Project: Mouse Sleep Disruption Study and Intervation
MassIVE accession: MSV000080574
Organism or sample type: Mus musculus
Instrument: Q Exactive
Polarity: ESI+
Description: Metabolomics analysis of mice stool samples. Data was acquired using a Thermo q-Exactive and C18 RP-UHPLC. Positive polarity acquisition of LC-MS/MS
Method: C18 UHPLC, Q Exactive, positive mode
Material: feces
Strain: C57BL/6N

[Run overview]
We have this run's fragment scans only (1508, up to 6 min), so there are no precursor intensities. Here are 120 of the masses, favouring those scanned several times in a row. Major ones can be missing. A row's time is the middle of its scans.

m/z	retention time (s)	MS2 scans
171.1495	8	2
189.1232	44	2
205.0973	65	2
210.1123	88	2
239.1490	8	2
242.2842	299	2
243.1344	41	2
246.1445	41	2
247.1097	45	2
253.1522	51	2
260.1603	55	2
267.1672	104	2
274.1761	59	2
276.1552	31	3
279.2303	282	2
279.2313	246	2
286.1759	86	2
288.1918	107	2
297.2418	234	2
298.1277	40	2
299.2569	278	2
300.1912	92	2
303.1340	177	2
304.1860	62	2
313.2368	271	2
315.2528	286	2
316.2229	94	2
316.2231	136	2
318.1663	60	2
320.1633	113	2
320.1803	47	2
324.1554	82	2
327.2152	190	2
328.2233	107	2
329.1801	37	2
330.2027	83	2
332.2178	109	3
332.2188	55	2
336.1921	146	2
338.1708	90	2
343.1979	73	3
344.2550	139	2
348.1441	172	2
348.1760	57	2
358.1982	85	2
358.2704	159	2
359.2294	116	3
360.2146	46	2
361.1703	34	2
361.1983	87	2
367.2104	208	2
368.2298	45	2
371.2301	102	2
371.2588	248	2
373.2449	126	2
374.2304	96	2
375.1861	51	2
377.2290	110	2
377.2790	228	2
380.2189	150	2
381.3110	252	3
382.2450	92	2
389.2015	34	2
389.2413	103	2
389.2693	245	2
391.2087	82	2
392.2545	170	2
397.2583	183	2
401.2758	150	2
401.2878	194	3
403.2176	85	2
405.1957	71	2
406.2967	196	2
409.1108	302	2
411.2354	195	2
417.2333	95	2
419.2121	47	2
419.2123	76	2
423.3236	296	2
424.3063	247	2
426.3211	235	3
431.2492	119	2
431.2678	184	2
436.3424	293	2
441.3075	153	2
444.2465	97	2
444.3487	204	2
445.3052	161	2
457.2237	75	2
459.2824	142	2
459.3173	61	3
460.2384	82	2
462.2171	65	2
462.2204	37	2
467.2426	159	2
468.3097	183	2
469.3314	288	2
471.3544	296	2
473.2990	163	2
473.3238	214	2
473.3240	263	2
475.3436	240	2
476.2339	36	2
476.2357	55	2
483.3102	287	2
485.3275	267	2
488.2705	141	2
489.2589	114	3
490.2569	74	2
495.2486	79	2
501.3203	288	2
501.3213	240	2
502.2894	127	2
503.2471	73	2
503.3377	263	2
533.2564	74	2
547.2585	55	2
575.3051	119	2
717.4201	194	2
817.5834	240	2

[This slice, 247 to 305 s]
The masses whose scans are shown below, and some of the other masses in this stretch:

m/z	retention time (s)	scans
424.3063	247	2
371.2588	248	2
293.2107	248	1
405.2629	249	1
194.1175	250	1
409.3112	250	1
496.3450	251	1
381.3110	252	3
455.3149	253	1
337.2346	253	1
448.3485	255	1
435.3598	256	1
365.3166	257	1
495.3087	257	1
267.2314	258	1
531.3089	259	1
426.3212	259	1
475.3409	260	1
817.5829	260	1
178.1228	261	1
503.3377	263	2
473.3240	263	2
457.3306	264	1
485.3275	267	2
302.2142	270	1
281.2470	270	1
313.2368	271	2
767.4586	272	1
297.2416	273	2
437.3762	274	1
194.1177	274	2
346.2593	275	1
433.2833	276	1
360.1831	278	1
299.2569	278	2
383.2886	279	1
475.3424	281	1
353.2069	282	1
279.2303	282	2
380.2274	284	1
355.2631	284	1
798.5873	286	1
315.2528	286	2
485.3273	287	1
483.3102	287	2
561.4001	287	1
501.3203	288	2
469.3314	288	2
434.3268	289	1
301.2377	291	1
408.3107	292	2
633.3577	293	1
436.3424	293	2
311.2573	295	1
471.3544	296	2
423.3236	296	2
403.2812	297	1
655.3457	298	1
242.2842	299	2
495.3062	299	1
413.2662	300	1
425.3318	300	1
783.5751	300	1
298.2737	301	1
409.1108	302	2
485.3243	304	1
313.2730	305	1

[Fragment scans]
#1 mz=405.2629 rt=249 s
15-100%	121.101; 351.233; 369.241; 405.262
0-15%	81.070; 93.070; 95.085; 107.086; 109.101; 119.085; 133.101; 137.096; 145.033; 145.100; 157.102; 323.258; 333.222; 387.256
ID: Composition C24H37O5+; not identified further. Confidence 0.97. Class: Steroids and steroid derivatives.
Assigned peaks:
81.070 = C6H9+
93.070 = C7H9+
95.085 = C7H11+
107.086 = C8H11+
109.101 = C8H13+
119.085 = C9H11+
121.101 = C9H13+
133.101 = C10H13+
137.096 = C9H13O+
145.100 = C11H13+
157.102 = C12H13+
323.258 = C20H35O3+ loss of C4H2O2
333.222 = C24H29O+
351.233 = C24H31O2+ loss of 3 H2O
369.241 = C24H33O3+ loss of 2 H2O
387.256 = C24H35O4+ loss of H2O
405.262 = C24H37O5+ precursor

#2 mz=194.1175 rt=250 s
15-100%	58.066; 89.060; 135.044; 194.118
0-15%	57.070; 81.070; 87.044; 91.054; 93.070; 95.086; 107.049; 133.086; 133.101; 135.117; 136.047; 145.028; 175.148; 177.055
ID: Composition C11H16NO2+; not identified further. Confidence 1.00.
Chance of each structure for C11H16NO2 [M]+:
(4-carboxyphenyl)methyl-trimethylazanium, C[N+](C)(C)Cc1ccc(C(=O)O)cc1 (15%)
not listed (85%)
Assigned peaks:
57.070 = C4H9+
58.066 = C3H8N+
81.070 = C6H9+
87.044 = C4H7O2+
91.054 = C7H7+
93.070 = C7H9+
95.086 = C7H11+ loss of C4H5NO2
107.049 = C7H7O+ loss of C4H9NO
133.101 = C10H13+ loss of CH3NO2
135.044 = C8H7O2+ loss of C3H9N
135.117 = C10H15+ loss of CHNO2
194.118 = C11H16NO2+ precursor

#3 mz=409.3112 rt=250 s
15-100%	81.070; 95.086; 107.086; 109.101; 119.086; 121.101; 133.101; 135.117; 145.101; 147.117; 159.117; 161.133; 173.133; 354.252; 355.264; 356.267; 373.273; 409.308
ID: Ranked ion formulas (unconfirmed): C28H41O2+, score 0.80. Under C28H41O2+: fragment formulas: 355.264 C24H35O2+, 173.133 C13H17+, 161.133 C12H17+, 159.117 C12H15+, 147.117 C11H15+, 145.101 C11H13+, 135.117 C10H15+, 133.101 C10H13+, 121.101 C9H13+, 119.086 C9H11+, 109.101 C8H13+, 107.086 C8H11+, 95.086 C7H11+, 81.070 C6H9+.

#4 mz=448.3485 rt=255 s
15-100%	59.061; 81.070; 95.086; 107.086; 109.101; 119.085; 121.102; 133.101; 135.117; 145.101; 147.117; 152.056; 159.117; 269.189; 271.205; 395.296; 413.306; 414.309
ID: By mass alone: 159.117 C12H15+, 147.117 C11H15+, 145.101 C11H13+, 135.117 C10H15+, 133.101 C10H13+, 121.102 C9H13+, 119.085 C9H11+, 109.101 C8H13+, 107.086 C8H11+, 95.086 C7H11+, 81.070 C6H9+, 59.061 C2H7N2+.

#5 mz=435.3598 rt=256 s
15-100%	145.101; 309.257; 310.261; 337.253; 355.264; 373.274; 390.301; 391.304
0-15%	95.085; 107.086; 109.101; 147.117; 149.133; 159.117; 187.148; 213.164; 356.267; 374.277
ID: Likely formula C26H43NO3 ([M+NH4]+, ion C26H47N2O3+). Confidence 0.87. Class: Steroids and steroid derivatives.
Chance of each structure for C26H43NO3 [M+NH4]+:
CC(CCC(=O)N(C)C)C1CCC2C3CCC4CC(O)CCC4(C)C3CC(=O)C12C (in silico) (18%)
not listed (82%)
Assigned peaks:
95.085 = C7H11+
107.086 = C8H11+
109.101 = C8H13+
145.101 = C11H13+
147.117 = C11H15+
149.133 = C11H17+
159.117 = C12H15+
187.148 = C14H19+
213.164 = C16H21+
309.257 = C23H33+
390.301 = C24H40NO3+ loss of C2H7N

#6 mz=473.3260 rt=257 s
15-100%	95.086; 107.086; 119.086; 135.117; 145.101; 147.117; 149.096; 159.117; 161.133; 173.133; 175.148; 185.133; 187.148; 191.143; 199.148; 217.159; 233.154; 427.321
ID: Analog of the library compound (C=C(C)C1CCC2(C(=O)O)CCC3(C)C(CCC4C5(C)CCC(=O)C(C)(C)C5C(O)CC43C)C12); mass difference +1.9793, +O -CH2. That gives C29H44O5 ([M+H]+). The link is tentative.
Assigned peaks:
95.086 = C7H11+
107.086 = C8H11+
119.086 = C9H11+
135.117 = C10H15+
145.101 = C11H13+
147.117 = C11H15+
149.096 = C10H13O+
159.117 = C12H15+
161.133 = C12H17+
173.133 = C13H17+
175.148 = C13H19+
185.133 = C14H17+
187.148 = C14H19+
191.143 = C13H19O+
199.148 = C15H19+
217.159 = C15H21O+
233.154 = C15H21O2+

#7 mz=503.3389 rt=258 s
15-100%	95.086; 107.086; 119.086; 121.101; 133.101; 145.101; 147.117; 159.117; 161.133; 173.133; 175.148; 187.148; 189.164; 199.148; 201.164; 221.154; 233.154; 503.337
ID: Likely formula C30H46O6 ([M+H]+, ion C30H47O6+). Confidence 0.94. Class: Prenol lipids.
Assigned peaks:
95.086 = C7H11+
107.086 = C8H11+
119.086 = C9H11+
121.101 = C9H13+
133.101 = C10H13+
145.101 = C11H13+
147.117 = C11H15+
159.117 = C12H15+
161.133 = C12H17+
173.133 = C13H17+
175.148 = C13H19+
187.148 = C14H19+
189.164 = C14H21+
199.148 = C15H19+
201.164 = C15H21+
221.154 = C14H21O2+
233.154 = C15H21O2+
503.337 = C30H47O6+ precursor

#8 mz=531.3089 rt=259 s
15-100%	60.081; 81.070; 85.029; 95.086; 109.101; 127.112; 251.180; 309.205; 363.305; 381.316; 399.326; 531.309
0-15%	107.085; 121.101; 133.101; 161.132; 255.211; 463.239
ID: By mass alone: 161.132 C12H17+, 133.101 C10H13+, 121.101 C9H13+, 109.101 C8H13+, 107.085 C8H11+, 95.086 C7H11+, 85.029 C4H5O2+, 81.070 C6H9+, 60.081 C3H10N+. Commonly read as 85.029 (the acylcarnitine marker), though other structures fit.

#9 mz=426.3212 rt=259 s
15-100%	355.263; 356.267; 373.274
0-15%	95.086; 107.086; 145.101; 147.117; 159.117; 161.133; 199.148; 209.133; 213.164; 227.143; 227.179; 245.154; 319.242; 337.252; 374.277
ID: Level 2: cholic acid | C24H40O5 | [M+NH4]+ | CC(CCC(=O)O)C1CCC2C3C(O)CC4CC(O)CCC4(C)C3CC(O)C12C. Belongs to Lipids and lipid-like molecules / Steroids and steroid derivatives.
Assigned peaks:
95.086 = C7H11+
107.086 = C8H11+
145.101 = C11H13+
147.117 = C11H15+
159.117 = C12H15+
161.133 = C12H17+
199.148 = C15H19+
209.133 = C16H17+
213.164 = C16H21+
227.143 = C16H19O+
227.179 = C17H23+
337.252 = C24H33O+
355.263 = C24H35O2+
373.274 = C24H37O3+ loss of 2 H2O + NH3

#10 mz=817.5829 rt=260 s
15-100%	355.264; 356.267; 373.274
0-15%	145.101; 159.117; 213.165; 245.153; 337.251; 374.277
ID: Appears at about the same time as scan 9, and the two masses fit one molecule, C24H40O5, as [M+NH4]+ there and [2M+H]+ here. So this ion is probably C48H81O10+.
Assigned peaks:
213.165 = C16H21+
245.153 = C16H21O2+
337.251 = C24H33O+
355.264 = C24H35O2+
373.274 = C24H37O3+

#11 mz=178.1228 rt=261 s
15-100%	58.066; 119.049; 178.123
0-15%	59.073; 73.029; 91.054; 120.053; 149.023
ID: Composition C11H16NO+; not identified further. Confidence 1.00.
Chance of each structure for C11H16NO [M]+:
(3-formylphenyl)methyl-trimethylazanium, C[N+](C)(C)Cc1cccc(C=O)c1 (34%)
(2-formylphenyl)methyl-trimethylazanium, C[N+](C)(C)Cc1ccccc1C=O (27%)
trimethyl(phenacyl)azanium, C[N+](C)(C)CC(=O)c1ccccc1 (16%)
(4-formylphenyl)methyl-trimethylazanium, C[N+](C)(C)Cc1ccc(C=O)cc1 (4%)
not listed (19%)
Assigned peaks:
58.066 = C3H8N+
91.054 = C7H7+ loss of C4H9NO
119.049 = C8H7O+ loss of C3H9N
178.123 = C11H16NO+ precursor

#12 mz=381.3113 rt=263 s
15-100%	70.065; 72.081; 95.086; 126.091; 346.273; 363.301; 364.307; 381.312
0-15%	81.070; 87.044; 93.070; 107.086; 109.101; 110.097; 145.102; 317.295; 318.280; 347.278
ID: Composition C22H41N2O3+; not identified further. Confidence 0.99.
Assigned peaks:
70.065 = C4H8N+
72.081 = C4H10N+
81.070 = C6H9+
87.044 = C4H7O2+
93.070 = C7H9+
95.086 = C7H11+
107.086 = C8H11+
109.101 = C8H13+
110.097 = C7H12N+
126.091 = C7H12NO+
145.102 = C11H13+
317.295 = C21H37N2+ loss of CH2O2 + H2O
318.280 = C21H36NO+ loss of CH5NO2
346.273 = C22H36NO2+ loss of H2O + NH3
363.301 = C22H39N2O2+ loss of H2O
381.312 = C22H41N2O3+ precursor

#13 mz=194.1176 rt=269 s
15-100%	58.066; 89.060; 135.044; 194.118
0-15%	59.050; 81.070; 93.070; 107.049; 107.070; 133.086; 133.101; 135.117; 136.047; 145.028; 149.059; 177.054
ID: Composition C11H16NO2+; not identified further. Confidence 1.00.
Chance of each structure for C11H16NO2 [M]+:
(4-carboxyphenyl)methyl-trimethylazanium, C[N+](C)(C)Cc1ccc(C(=O)O)cc1 (15%)
not listed (85%)
Assigned peaks:
58.066 = C3H8N+
59.050 = C3H7O+
81.070 = C6H9+
93.070 = C7H9+
107.049 = C7H7O+ loss of C4H9NO
133.101 = C10H13+ loss of CH3NO2
135.044 = C8H7O2+ loss of C3H9N
135.117 = C10H15+ loss of CHNO2
149.059 = C9H9O2+ loss of C2H7N
194.118 = C11H16NO2+ precursor

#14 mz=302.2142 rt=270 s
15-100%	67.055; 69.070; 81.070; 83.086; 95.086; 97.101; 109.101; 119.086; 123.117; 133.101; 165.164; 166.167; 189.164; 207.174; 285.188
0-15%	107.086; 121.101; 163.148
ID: Tentative composition C16H32NO2S+. Confidence 0.81.
Assigned peaks:
67.055 = C5H7+
69.070 = C5H9+
81.070 = C6H9+
83.086 = C6H11+
95.086 = C7H11+
97.101 = C7H13+
107.086 = C8H11+
109.101 = C8H13+
119.086 = C9H11+
121.101 = C9H13+
123.117 = C9H15+
133.101 = C10H13+
163.148 = C12H19+
165.164 = C12H21+
189.164 = C14H21+
207.174 = C14H23O+
285.188 = C16H29O2S+ loss of NH3

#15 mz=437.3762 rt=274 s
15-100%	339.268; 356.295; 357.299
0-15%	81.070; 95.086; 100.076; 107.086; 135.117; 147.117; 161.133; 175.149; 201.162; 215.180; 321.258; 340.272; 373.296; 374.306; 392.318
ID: Likely CC(CCC(=O)N(C)C)C1CCC2C3CCC4CC(O)CCC4(C)C3CC(O)C12C or a close isomer (C26H45NO3, [M+NH4]+). Confidence 0.79. Class: Steroids and steroid derivatives.
Chance of each structure for C26H45NO3 [M+NH4]+:
CC(CCC(=O)N(C)C)C1CCC2C3CCC4CC(O)CCC4(C)C3CC(O)C12C (36%)
not listed (64%)
Assigned peaks:
81.070 = C6H9+
95.086 = C7H11+
100.076 = C5H10NO+
107.086 = C8H11+
135.117 = C10H15+
147.117 = C11H15+
161.133 = C12H17+
175.149 = C13H19+
215.180 = C16H23+
356.295 = C24H38NO+
374.306 = C24H40NO2+
392.318 = C24H42NO3+ loss of C2H7N

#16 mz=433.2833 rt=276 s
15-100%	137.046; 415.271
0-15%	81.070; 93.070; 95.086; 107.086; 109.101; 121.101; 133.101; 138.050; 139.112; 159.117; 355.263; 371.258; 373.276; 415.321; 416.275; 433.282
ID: Tentative composition C23H37N4O4+. Confidence 0.66.
Assigned peaks:
81.070 = C6H9+
95.086 = C7H11+
107.086 = C8H11+
109.101 = C8H13+
121.101 = C9H13+
133.101 = C10H13+
137.046 = C5H5N4O+
139.112 = C9H15O+
415.271 = C23H35N4O3+ loss of H2O
433.282 = C23H37N4O4+ precursor

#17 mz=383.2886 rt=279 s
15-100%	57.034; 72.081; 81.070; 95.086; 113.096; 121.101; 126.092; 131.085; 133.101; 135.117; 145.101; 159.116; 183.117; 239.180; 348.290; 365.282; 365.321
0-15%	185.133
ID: By mass alone: 159.116 C12H15+, 145.101 C11H13+, 135.117 C10H15+, 133.101 C10H13+, 131.085 C10H11+, 121.101 C9H13+, 95.086 C7H11+, 81.070 C6H9+, 72.081 C4H10N+, 57.034 C3H5O+.

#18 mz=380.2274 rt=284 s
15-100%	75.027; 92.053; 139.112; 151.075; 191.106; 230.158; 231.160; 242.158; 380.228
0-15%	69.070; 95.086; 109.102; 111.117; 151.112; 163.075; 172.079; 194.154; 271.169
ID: Tentative composition C21H34NO3S+. A better scan would help confirm this. Confidence 0.67.
Chance of each structure for C21H33NO3S [M+H]+:
CSCCNC(=O)C(C)CCCC1(C)CCc2cc(O)c(C)c(C)c2O1 (in silico) (13%)
not listed (87%)
Assigned peaks:
69.070 = C5H9+
75.027 = C3H7S+
92.053 = C3H10NS+
95.086 = C7H11+
109.102 = C8H13+
111.117 = C8H15+
139.112 = C9H15O+
151.075 = C9H11O2+
151.112 = C10H15O+
163.075 = C10H11O2+
172.079 = C8H14NOS+
191.106 = C12H15O2+
194.154 = C12H20NO+
230.158 = C12H24NOS+
242.158 = C13H24NOS+
271.169 = C18H23O2+
380.228 = C21H34NO3S+ precursor

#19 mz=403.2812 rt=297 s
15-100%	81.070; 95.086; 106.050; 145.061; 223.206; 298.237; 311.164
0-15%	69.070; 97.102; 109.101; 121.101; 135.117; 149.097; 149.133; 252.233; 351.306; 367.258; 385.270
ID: Likely formula C20H38N2O6 ([M+H]+, ion C20H39N2O6+). Confidence 0.96. Class: Carboxylic acids and derivatives.
Chance of each structure for C20H38N2O6 [M+H]+:
CCCCCCCCCCCCC(O)CC(=O)NCC(=O)NC(CO)C(=O)O (in silico) (8%)
CC(C)CCCCCCCCCC(O)CC(=O)NCC(=O)NC(CO)C(=O)O (in silico) (7%)
not listed (85%)
Assigned peaks:
69.070 = C5H9+
81.070 = C6H9+
95.086 = C7H11+
97.102 = C7H13+
106.050 = C3H8NO3+
109.101 = C8H13+
121.101 = C9H13+
135.117 = C10H15+
145.061 = C5H9N2O3+
149.097 = C10H13O+
149.133 = C11H17+
223.206 = C15H27O+
252.233 = C16H30NO+
298.237 = C17H32NO3+
367.258 = C20H35N2O4+ loss of 2 H2O
385.270 = C20H37N2O5+ loss of H2O

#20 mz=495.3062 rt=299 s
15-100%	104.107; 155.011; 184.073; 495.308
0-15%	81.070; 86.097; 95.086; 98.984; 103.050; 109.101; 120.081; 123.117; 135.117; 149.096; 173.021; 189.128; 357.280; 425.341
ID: By mass alone: 135.117 C10H15+, 123.117 C9H15+, 109.101 C8H13+, 104.107 C5H14NO+, 95.086 C7H11+, 86.097 C5H12N+, 81.070 C6H9+. Commonly read as 104.107 (choline), though other structures fit.

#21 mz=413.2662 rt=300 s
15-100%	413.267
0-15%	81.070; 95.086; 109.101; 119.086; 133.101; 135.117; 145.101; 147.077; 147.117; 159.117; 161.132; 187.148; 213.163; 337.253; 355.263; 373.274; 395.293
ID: Likely formula C24H38O4 ([M+Na]+, ion C24H38NaO4+). Confidence 0.97. Class: Steroids and steroid derivatives.
Chance of each structure for C24H38O4 [M+Na]+:
Apocholic acid, CC(CCC(=O)O)C1CCC2=C3CCC4CC(O)CCC4(C)C3CC(O)C21C (21%)
3a,7k-chenodeoxy-cholic-acid, CC(CCC(=O)O)C1CCC2C3C(=O)CC4CC(O)CCC4(C)C3CCC12C (19%)
6beta-Hydroxy-3-oxo-5beta-cholan-24-oic Acid, CC(CCC(=O)O)C1CCC2C3CC(O)C4CC(=O)CCC4(C)C3CCC12C (6%)
3beta-Hydroxy-11-oxo-5beta-cholan-24-oic Acid, CC(CCC(=O)O)C1CCC2C3CCC4CC(O)CCC4(C)C3C(=O)CC12C (6%)
not listed (48%)
Assigned peaks:
81.070 = C6H9+
95.086 = C7H11+
109.101 = C8H13+
119.086 = C9H11+
133.101 = C10H13+
135.117 = C10H15+
145.101 = C11H13+
147.117 = C11H15+
159.117 = C12H15+
161.132 = C12H17+
187.148 = C14H19+
213.163 = C16H21+
337.253 = C24H33O+
373.274 = C24H37O3+ loss of HNaO
413.267 = C24H38NaO4+ precursor

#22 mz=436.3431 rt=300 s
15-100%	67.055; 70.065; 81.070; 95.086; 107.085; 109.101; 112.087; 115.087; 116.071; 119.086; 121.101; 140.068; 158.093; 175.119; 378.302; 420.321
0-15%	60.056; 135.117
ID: Composition C26H46NO4+; not identified further. A better scan would help confirm this. Confidence 0.96.
Assigned peaks:
67.055 = C5H7+
81.070 = C6H9+
95.086 = C7H11+
107.085 = C8H11+
109.101 = C8H13+
119.086 = C9H11+
121.101 = C9H13+
135.117 = C10H15+
378.302 = C23H40NO3+ loss of C3H6O
420.321 = C26H44O4+•

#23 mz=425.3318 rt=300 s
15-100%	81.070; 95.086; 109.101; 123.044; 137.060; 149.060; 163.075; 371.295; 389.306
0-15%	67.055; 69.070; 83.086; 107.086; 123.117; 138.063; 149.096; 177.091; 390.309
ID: By mass alone: 123.117 C9H15+, 109.101 C8H13+, 107.086 C8H11+, 95.086 C7H11+, 83.086 C6H11+, 81.070 C6H9+, 69.070 C5H9+, 67.055 C5H7+.

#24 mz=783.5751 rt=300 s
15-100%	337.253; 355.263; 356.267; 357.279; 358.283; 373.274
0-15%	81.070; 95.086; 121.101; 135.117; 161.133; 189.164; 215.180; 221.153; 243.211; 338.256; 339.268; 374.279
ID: [M+H]+ of C48H78O8; a weak lead is CC(CCC(=O)O)C1CCC2C3C(O)CC4CC(OC(=O)CCC(C)C5CCC6C7C(O)CC8CC(O)CCC8(C)C7CC(O)C56C)CCC4(C)C3CCC12C or something close to it. Confidence 0.51.
Chance of each structure for C48H78O8 [M+H]+:
CC(CCC(=O)O)C1CCC2C3C(O)CC4CC(OC(=O)CCC(C)C5CCC6C7C(O)CC8CC(O)CCC8(C)C7CC(O)C56C)CCC4(C)C3CCC12C (38%)
CC(CCC(=O)OC1CCC2(C)C(C1)CC(O)C1C2CC(O)C2(C)C(C(C)CCC(=O)O)CCC12)C1CCC2C3CCC4CC(O)CCC4(C)C3CC(O)C12C (10%)
CC(CCC(=O)OC1CCC2(C)C(C1)CC(O)C1C2CC(O)C2(C)C(C(C)CCC(=O)O)CCC12)C1CCC2C3C(O)CC4CC(O)CCC4(C)C3CCC12C (7%)
not listed (45%)
Assigned peaks:
81.070 = C6H9+
95.086 = C7H11+
121.101 = C9H13+
135.117 = C10H15+
161.133 = C12H17+
189.164 = C14H21+
215.180 = C16H23+
221.153 = C14H21O2+
243.211 = C18H27+
337.253 = C24H33O+
339.268 = C24H35O+
355.263 = C24H35O2+
357.279 = C24H37O2+
373.274 = C24H37O3+

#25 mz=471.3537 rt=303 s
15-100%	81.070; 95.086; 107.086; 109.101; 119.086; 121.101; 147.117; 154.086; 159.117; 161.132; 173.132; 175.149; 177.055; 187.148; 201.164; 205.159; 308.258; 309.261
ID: By mass alone: 173.132 C13H17+, 161.132 C12H17+, 159.117 C12H15+, 147.117 C11H15+, 121.101 C9H13+, 119.086 C9H11+, 109.101 C8H13+, 107.086 C8H11+, 95.086 C7H11+, 81.070 C6H9+. Ranked ion formulas (unconfirmed): C24H47N4O5+, score 0.13.

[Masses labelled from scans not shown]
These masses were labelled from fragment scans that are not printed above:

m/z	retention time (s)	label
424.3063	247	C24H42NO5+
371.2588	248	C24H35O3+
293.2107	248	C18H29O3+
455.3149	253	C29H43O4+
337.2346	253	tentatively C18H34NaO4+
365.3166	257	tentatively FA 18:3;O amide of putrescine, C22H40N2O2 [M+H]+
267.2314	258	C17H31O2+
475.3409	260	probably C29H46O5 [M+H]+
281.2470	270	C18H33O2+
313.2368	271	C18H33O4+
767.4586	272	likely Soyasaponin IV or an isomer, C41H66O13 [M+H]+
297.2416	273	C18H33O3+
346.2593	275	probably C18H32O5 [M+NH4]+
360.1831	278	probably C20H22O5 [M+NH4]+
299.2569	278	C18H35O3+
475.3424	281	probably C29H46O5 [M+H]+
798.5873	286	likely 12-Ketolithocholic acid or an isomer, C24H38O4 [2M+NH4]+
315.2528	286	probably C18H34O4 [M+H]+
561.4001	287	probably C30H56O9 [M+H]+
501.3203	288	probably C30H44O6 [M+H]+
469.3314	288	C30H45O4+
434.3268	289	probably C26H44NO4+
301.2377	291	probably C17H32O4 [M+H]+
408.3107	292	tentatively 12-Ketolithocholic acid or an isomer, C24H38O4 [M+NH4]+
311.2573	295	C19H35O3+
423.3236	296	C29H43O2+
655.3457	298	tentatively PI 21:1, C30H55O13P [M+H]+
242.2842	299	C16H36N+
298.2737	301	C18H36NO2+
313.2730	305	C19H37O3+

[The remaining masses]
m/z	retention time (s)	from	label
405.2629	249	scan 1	C24H37O5+
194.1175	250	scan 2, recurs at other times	C11H16NO2+ (perhaps background, or a peak's tail)
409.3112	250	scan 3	unassigned
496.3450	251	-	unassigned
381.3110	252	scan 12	C22H41N2O3+
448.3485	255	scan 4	unassigned
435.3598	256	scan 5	probably C26H43NO3 [M+NH4]+
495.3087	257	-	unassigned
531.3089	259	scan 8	unassigned
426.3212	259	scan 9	putatively cholic acid, C24H40O5 [M+NH4]+
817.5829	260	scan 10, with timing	probably [2M+H]+ of the molecule that gives 426.3212 (putatively cholic acid)
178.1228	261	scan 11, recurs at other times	C11H16NO+ (perhaps background, or a peak's tail)
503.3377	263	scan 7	probably C30H46O6 [M+H]+
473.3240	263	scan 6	probably C29H44O5 [M+H]+
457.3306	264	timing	probably [M+H-H2O]+ of the molecule that gives 475.3409 (C29H46O5)
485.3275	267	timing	probably [M+H-H2O]+ of the molecule that gives 503.3377 (C30H46O6)
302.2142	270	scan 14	tentatively C16H32NO2S+
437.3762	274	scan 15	likely CC(CCC(=O)N(C)C)C1CCC2C3CCC4CC(O)CCC4(C)C3CC(O)C12C or an isomer, C26H45NO3 [M+NH4]+
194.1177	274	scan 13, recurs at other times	C11H16NO2+ (perhaps background, or a peak's tail)
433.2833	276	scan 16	tentatively C23H37N4O4+
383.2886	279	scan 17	unassigned
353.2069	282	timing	probably [M+K]+ of the molecule that gives 315.2528 (C18H34O4)
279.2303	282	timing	probably [M+H-2H2O]+ of the molecule that gives 315.2528 (C18H34O4)
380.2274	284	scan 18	tentatively C21H34NO3S+
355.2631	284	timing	probably [M+H-2H2O]+ of the molecule that gives 798.5873 (likely 12-Ketolithocholic acid or an isomer)
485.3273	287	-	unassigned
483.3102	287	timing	probably [M+H-H2O]+ of the molecule that gives 501.3203 (C30H44O6)
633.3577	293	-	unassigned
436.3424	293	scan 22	probably C26H46NO4+
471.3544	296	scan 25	unassigned
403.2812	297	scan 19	probably C20H38N2O6 [M+H]+
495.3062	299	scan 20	unassigned
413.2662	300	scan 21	probably C24H38O4 [M+Na]+
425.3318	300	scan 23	unassigned
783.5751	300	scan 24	tentatively CC(CCC(=O)O)C1CCC2C3C(O)CC4CC(OC(=O)CCC(C)C5CCC6C7C(O)CC8CC(O)CCC8(C)C7CC(O)C56C)CCC4(C)C3CCC12C or an isomer, C48H78O8 [M+H]+
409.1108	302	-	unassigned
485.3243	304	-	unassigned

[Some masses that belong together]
- At 259 s, 2 masses probably come from one molecule, putatively cholic acid (C24H40O5): 426.3212 [M+NH4]+ and 817.5829 [2M+H]+.
- At 260 s, 2 masses probably come from one molecule, C29H46O5: 475.3409 [M+H]+ and 457.3306 [M+H-H2O]+.
- At 263 s, 2 masses probably come from one molecule, C30H46O6: 503.3377 [M+H]+ and 485.3275 [M+H-H2O]+.
- At 286 s, 2 masses probably come from one molecule, likely 12-Ketolithocholic acid or an isomer (C24H38O4): 798.5873 [2M+NH4]+ and 355.2631 [M+H-2H2O]+.
- At 286 s, 3 masses probably come from one molecule, C18H34O4: 315.2528 [M+H]+, 353.2069 [M+K]+ and 279.2303 [M+H-2H2O]+.
- At 288 s, 2 masses probably come from one molecule, C30H44O6: 501.3203 [M+H]+ and 483.3102 [M+H-H2O]+.